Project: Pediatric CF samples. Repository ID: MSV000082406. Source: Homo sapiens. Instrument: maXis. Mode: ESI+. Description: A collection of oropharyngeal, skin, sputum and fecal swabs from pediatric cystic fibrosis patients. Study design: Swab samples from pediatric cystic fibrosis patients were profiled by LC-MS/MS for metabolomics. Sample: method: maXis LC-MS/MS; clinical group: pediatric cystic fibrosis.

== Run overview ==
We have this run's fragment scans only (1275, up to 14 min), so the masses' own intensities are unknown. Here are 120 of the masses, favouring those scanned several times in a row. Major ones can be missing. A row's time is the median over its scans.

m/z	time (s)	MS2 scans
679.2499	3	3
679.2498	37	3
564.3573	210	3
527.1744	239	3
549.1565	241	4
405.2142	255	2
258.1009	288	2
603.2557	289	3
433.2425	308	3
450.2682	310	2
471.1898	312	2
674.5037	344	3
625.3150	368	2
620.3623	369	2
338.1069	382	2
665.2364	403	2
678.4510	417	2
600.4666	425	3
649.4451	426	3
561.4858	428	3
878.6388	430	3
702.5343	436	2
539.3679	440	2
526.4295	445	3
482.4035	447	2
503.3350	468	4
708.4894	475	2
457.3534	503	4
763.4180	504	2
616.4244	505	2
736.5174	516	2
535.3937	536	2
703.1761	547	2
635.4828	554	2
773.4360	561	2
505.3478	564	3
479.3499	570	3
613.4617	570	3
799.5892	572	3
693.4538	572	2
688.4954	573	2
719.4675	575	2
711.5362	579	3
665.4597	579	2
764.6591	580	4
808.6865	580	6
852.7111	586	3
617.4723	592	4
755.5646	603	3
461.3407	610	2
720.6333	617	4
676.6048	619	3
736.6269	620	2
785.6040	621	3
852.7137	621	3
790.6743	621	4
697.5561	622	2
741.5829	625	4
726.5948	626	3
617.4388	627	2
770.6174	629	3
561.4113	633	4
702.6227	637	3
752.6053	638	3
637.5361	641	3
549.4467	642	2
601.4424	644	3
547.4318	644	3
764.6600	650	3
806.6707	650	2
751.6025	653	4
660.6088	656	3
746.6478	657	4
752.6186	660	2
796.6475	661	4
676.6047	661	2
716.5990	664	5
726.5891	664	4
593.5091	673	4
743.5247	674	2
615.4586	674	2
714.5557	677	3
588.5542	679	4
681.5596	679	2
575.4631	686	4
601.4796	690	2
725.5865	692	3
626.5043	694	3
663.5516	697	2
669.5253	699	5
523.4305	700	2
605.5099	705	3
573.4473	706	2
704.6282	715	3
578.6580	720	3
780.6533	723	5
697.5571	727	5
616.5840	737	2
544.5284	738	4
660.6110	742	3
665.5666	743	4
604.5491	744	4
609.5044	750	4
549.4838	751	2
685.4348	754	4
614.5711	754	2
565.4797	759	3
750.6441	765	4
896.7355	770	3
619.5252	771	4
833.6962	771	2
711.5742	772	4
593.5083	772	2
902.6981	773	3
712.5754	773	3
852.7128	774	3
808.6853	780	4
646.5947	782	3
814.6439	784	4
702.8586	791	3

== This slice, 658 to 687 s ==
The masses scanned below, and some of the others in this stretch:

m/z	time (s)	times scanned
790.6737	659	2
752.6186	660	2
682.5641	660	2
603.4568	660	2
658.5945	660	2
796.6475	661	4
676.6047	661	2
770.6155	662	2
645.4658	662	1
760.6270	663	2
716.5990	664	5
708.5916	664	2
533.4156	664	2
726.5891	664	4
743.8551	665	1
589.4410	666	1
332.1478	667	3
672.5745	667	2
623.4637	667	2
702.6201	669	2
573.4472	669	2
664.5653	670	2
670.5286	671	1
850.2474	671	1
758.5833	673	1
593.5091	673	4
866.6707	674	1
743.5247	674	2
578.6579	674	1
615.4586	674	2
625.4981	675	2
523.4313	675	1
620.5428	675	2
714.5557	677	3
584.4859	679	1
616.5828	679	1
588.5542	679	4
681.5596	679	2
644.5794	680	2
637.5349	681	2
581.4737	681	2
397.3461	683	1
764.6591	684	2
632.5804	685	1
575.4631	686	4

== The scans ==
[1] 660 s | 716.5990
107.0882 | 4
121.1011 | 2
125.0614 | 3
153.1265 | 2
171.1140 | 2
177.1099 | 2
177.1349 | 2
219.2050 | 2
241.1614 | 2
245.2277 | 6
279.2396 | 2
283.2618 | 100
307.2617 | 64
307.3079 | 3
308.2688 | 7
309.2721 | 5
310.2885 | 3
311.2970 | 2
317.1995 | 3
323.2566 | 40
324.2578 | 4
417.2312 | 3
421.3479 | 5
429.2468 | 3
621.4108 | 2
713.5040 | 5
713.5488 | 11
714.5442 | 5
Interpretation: Tentative composition C41H82NO8+.
Peak assignments: 283.2618 C18H35O2+ | 307.2617 C20H35O2+ | 323.2566 C20H35O3+

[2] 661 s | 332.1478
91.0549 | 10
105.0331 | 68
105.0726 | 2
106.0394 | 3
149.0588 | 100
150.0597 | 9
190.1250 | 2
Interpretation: [M+NH4]+ of C18H18O5; probably Diethylene glycol dibenzoate, O=C(OCCOCCOC(=O)c1ccccc1)c1ccccc1 or a near isomer. Class: Benzene and substituted derivatives.
Structure candidates for C18H18O5 [M+NH4]+, most likely first: Diethylene glycol dibenzoate, O=C(OCCOCCOC(=O)c1ccccc1)c1ccccc1, p=0.48 | none of these, p=0.52
Peak assignments: 91.0549 C7H7+ | 105.0331 C7H5O+ | 149.0588 C9H9O2+

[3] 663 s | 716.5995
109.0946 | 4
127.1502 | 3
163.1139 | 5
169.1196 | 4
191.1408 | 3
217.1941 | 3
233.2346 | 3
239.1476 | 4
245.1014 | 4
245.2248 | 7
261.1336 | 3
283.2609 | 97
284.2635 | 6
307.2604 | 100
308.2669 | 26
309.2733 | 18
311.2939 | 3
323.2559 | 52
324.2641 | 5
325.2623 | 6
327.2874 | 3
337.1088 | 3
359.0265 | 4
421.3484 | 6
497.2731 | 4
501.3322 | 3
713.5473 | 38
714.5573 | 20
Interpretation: Tentative composition C41H82NO8+.

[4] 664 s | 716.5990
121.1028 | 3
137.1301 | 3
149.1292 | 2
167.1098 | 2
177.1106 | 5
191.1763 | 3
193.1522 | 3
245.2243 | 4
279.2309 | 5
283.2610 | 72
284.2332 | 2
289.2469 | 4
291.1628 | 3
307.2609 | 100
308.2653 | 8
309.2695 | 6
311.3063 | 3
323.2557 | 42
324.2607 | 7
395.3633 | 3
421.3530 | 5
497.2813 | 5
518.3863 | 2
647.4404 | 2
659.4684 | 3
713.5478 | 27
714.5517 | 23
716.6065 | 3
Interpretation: Tentative composition C41H82NO8+.
Peak assignments: 279.2309 C18H31O2+ | 283.2610 C18H35O2+ | 307.2609 C20H35O2+ | 323.2557 C20H35O3+ | 421.3530 C23H49O6+ | 716.6065 C41H82NO8+ (precursor)

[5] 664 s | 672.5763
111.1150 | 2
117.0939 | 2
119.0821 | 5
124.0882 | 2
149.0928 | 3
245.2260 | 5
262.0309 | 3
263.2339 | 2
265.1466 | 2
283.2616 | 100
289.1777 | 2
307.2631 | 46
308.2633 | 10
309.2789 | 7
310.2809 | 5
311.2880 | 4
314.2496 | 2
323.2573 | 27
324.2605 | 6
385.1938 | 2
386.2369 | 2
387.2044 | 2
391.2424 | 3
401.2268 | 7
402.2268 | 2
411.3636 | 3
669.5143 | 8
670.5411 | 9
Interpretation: Tentative composition C39H78NO7+.
Peak assignments: 245.2260 C18H29+ | 283.2616 C18H35O2+ | 307.2631 C20H35O2+ | 309.2789 C20H37O2+ | 323.2573 C20H35O3+

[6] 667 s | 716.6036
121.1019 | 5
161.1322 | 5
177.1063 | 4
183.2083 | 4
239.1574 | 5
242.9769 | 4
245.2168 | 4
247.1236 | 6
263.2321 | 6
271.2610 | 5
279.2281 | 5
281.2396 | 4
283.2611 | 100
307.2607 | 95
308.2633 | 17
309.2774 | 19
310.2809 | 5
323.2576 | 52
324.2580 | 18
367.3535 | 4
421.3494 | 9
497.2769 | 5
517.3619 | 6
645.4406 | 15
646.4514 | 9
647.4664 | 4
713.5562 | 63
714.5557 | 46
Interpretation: Tentative composition C41H82NO8+.
Peak assignments: 161.1322 C12H17+ | 271.2610 C17H35O2+ | 283.2611 C18H35O2+ | 307.2607 C20H35O2+ | 309.2774 C20H37O2+ | 323.2576 C20H35O3+ | 421.3494 C23H49O6+

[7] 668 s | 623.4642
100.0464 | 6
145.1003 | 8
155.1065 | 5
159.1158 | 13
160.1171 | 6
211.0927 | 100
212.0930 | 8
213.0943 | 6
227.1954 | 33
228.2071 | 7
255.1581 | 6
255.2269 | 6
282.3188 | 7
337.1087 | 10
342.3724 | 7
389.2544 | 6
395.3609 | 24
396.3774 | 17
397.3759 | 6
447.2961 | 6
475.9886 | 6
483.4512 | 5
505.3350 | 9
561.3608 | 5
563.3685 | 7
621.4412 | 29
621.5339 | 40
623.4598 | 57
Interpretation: Tentative composition C38H64NaO5+. Another ion of the same compound would help confirm this.

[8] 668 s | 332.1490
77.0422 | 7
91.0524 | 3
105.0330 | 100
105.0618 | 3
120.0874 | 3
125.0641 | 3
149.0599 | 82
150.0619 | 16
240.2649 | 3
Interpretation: [M+NH4]+ of C18H18O5; probably Diethylene glycol dibenzoate, O=C(OCCOCCOC(=O)c1ccccc1)c1ccccc1 or a near isomer. Class: Benzene and substituted derivatives.
Structure candidates for C18H18O5 [M+NH4]+, most likely first: Diethylene glycol dibenzoate, O=C(OCCOCCOC(=O)c1ccccc1)c1ccccc1, p=0.47 | none of these, p=0.53
Peak assignments: 105.0330 C7H5O+ | 149.0599 C9H9O2+

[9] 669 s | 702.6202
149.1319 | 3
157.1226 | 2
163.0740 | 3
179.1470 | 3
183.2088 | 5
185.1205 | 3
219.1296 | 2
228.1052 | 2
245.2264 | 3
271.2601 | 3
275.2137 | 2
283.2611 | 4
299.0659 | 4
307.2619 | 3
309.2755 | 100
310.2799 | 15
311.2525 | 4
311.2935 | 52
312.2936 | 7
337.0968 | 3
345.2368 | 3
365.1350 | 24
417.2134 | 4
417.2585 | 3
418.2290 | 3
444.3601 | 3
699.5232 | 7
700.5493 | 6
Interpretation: Tentative composition C41H84NO7+. Much of the strong signal is not assigned to this ion.

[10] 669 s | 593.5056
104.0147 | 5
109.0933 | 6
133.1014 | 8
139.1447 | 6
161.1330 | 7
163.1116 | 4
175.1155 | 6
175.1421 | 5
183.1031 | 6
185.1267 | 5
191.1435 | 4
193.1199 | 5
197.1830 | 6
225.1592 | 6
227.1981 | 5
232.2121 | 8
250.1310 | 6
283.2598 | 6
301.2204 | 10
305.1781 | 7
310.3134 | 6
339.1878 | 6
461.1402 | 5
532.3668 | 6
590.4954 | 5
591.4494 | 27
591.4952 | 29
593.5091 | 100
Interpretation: Small ions: 163.1116 C11H15O+, 133.1014 C10H13+. Formula: undetermined. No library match.

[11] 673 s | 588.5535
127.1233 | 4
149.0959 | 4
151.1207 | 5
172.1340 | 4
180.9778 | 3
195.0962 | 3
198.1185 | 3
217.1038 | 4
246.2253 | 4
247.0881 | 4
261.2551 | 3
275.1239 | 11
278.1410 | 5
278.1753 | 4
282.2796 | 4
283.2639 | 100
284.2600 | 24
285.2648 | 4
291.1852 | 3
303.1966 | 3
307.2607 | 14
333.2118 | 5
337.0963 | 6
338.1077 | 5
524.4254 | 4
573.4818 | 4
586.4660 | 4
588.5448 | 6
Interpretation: Tentative composition C35H74NO5+. A better scan would help confirm this.

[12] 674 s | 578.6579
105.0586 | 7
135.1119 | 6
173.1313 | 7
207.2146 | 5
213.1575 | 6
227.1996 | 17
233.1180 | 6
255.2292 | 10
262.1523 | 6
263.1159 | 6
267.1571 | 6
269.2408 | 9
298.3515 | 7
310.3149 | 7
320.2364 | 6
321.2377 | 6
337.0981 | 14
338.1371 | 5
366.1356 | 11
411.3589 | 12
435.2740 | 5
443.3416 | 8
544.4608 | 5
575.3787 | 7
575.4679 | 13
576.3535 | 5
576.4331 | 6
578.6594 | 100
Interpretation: Small ions: 173.1313 C13H17+, 135.1119 C5H15N2O2+. Formula: undetermined. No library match.

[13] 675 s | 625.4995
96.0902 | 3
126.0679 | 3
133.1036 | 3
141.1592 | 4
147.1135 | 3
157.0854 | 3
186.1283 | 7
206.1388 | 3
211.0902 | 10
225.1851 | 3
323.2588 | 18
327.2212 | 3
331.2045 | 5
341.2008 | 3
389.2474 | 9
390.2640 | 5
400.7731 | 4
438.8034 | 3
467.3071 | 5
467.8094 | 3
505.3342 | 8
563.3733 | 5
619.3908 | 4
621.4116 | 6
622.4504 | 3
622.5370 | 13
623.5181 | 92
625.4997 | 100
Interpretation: Tentative composition C35H70NaO7+. Another ion of the same compound would help confirm this.

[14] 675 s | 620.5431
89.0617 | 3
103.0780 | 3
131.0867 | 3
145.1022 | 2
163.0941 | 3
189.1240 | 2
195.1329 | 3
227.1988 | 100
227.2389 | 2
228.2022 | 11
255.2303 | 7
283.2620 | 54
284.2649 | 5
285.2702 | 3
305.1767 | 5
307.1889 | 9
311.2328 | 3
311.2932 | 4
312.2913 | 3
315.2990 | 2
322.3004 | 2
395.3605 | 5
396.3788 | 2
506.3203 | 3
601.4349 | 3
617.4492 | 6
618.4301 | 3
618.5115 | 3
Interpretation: [M+NH4]+ of C35H70O7; a weak lead is CCCCCCCCCCCCCOCCOCCOCCOCCOCCOC(=O)CCCCCCCCCCC or something close to it. A better scan would help confirm this.
Peak assignments: 227.1988 C14H27O2+ | 255.2303 C16H31O2+ | 283.2620 C18H35O2+

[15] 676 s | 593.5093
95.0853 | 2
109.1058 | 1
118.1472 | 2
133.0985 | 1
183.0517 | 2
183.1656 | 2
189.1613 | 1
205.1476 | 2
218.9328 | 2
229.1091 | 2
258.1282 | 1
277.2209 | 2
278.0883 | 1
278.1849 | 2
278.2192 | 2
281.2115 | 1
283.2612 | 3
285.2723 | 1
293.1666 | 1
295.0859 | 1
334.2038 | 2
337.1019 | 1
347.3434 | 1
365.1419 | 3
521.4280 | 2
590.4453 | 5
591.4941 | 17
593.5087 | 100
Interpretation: Small ions: 95.0853 C7H11+. Formula: undetermined. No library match.

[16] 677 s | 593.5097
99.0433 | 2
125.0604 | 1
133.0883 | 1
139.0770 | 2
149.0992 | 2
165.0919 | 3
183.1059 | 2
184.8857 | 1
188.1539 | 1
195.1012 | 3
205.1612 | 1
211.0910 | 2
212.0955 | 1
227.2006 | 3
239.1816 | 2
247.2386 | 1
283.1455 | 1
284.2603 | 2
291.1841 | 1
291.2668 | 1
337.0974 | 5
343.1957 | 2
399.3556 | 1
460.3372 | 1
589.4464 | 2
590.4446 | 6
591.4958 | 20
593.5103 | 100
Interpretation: Tentative composition C35H70NaO5+. Another ion of the same compound would help confirm this.

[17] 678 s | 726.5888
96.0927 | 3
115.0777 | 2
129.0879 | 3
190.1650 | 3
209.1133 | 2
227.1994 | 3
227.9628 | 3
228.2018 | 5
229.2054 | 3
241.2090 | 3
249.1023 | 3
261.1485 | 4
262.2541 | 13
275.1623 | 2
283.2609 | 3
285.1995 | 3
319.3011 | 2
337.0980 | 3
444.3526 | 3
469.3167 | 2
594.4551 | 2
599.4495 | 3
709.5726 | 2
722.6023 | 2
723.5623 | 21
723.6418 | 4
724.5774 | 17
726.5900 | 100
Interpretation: Ion formula C42H80NO8+; adduct and structure open. A better scan would help confirm this.

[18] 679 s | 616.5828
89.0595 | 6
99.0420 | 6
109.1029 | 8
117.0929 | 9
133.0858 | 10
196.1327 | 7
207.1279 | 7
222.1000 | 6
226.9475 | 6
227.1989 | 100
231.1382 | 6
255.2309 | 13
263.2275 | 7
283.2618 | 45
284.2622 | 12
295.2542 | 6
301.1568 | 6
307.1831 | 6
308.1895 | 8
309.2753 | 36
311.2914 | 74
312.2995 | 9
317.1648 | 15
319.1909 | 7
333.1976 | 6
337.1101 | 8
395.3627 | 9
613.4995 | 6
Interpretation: Small ions: 133.0858 C6H13O3+, 89.0595 C4H9O2+. Formula: undetermined. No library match.

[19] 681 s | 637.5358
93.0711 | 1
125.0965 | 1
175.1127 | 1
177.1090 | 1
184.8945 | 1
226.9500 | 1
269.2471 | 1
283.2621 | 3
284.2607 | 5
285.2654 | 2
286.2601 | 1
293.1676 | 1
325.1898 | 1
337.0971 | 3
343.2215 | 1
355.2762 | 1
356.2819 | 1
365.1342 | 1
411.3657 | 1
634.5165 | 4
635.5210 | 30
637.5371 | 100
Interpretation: Tentative composition C39H73O6+. A better scan would help confirm this.

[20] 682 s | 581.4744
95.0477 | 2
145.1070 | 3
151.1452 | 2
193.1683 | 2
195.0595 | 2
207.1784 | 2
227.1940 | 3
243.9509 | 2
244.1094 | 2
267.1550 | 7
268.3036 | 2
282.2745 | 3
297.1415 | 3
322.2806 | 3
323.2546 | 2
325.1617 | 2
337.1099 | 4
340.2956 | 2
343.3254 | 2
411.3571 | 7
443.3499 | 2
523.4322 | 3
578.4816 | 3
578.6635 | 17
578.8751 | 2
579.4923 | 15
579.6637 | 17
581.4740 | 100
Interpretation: Tentative composition C33H66NaO6+. Another ion of the same compound would help confirm this.

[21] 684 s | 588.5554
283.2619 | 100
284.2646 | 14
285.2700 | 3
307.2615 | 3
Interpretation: [M+NH4]+ of C35H70O5; a weak lead is 2-[2-(2-tridecoxyethoxy)ethoxy]ethyl hexadecanoate, CCCCCCCCCCCCCCCC(=O)OCCOCCOCCOCCCCCCCCCCCCC or something close to it.
Peak assignments: 283.2619 C18H35O2+

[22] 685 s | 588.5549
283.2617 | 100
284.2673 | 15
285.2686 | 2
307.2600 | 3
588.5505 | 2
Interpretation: [M+NH4]+ of C35H70O5; a weak lead is 2-[2-(2-tridecoxyethoxy)ethoxy]ethyl hexadecanoate, CCCCCCCCCCCCCCCC(=O)OCCOCCOCCOCCCCCCCCCCCCC or something close to it.
Peak assignments: 283.2617 C18H35O2+ | 588.5505 C35H74NO5+ (precursor)

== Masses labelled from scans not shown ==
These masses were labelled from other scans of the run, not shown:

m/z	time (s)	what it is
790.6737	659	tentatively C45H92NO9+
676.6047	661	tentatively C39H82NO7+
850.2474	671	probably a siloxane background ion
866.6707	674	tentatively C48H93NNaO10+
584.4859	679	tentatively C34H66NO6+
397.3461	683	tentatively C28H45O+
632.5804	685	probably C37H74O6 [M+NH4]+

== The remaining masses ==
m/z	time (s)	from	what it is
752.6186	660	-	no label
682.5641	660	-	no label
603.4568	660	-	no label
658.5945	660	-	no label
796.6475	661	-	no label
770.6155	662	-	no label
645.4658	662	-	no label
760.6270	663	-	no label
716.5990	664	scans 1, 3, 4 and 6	tentatively C41H82NO8+
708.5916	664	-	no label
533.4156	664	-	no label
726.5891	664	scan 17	probably C42H80NO8+
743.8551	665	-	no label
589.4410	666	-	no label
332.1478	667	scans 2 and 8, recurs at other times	likely Diethylene glycol dibenzoate or an isomer, C18H18O5 [M+NH4]+, usually a lab contaminant (perhaps background, or a peak's tail)
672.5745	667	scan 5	tentatively C39H78NO7+
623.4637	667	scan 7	tentatively C38H64NaO5+
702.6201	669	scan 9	tentatively C41H84NO7+ (the spectrum may be mixed)
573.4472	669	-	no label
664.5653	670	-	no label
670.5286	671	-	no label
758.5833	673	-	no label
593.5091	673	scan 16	tentatively C35H70NaO5+
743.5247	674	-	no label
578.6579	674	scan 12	no label
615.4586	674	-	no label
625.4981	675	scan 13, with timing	probably [M+Na]+ of the molecule that gives 620.5428 (C35H70O7), usually a lab contaminant
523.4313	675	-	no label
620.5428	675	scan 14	tentatively CCCCCCCCCCCCCOCCOCCOCCOCCOCCOC(=O)CCCCCCCCCCC or an isomer, C35H70O7 [M+NH4]+, usually a lab contaminant
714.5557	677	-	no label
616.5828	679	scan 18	no label
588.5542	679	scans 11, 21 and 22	tentatively 2-[2-(2-tridecoxyethoxy)ethoxy]ethyl hexadecanoate or an isomer, C35H70O5 [M+NH4]+, usually a lab contaminant
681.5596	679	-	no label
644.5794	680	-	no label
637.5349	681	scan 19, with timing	tentatively C39H73O6+, though it may just be [M+Na]+ of the molecule that gives 632.5804 (C37H74O6)
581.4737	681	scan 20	tentatively C33H66NaO6+
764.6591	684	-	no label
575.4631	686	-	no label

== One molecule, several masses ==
- At 675 s, 2 masses probably come from one molecule, tentatively CCCCCCCCCCCCCOCCOCCOCCOCCOCCOC(=O)CCCCCCCCCCC or an isomer (C35H70O7), usually a lab contaminant: 620.5428 [M+NH4]+ and 625.4981 [M+Na]+.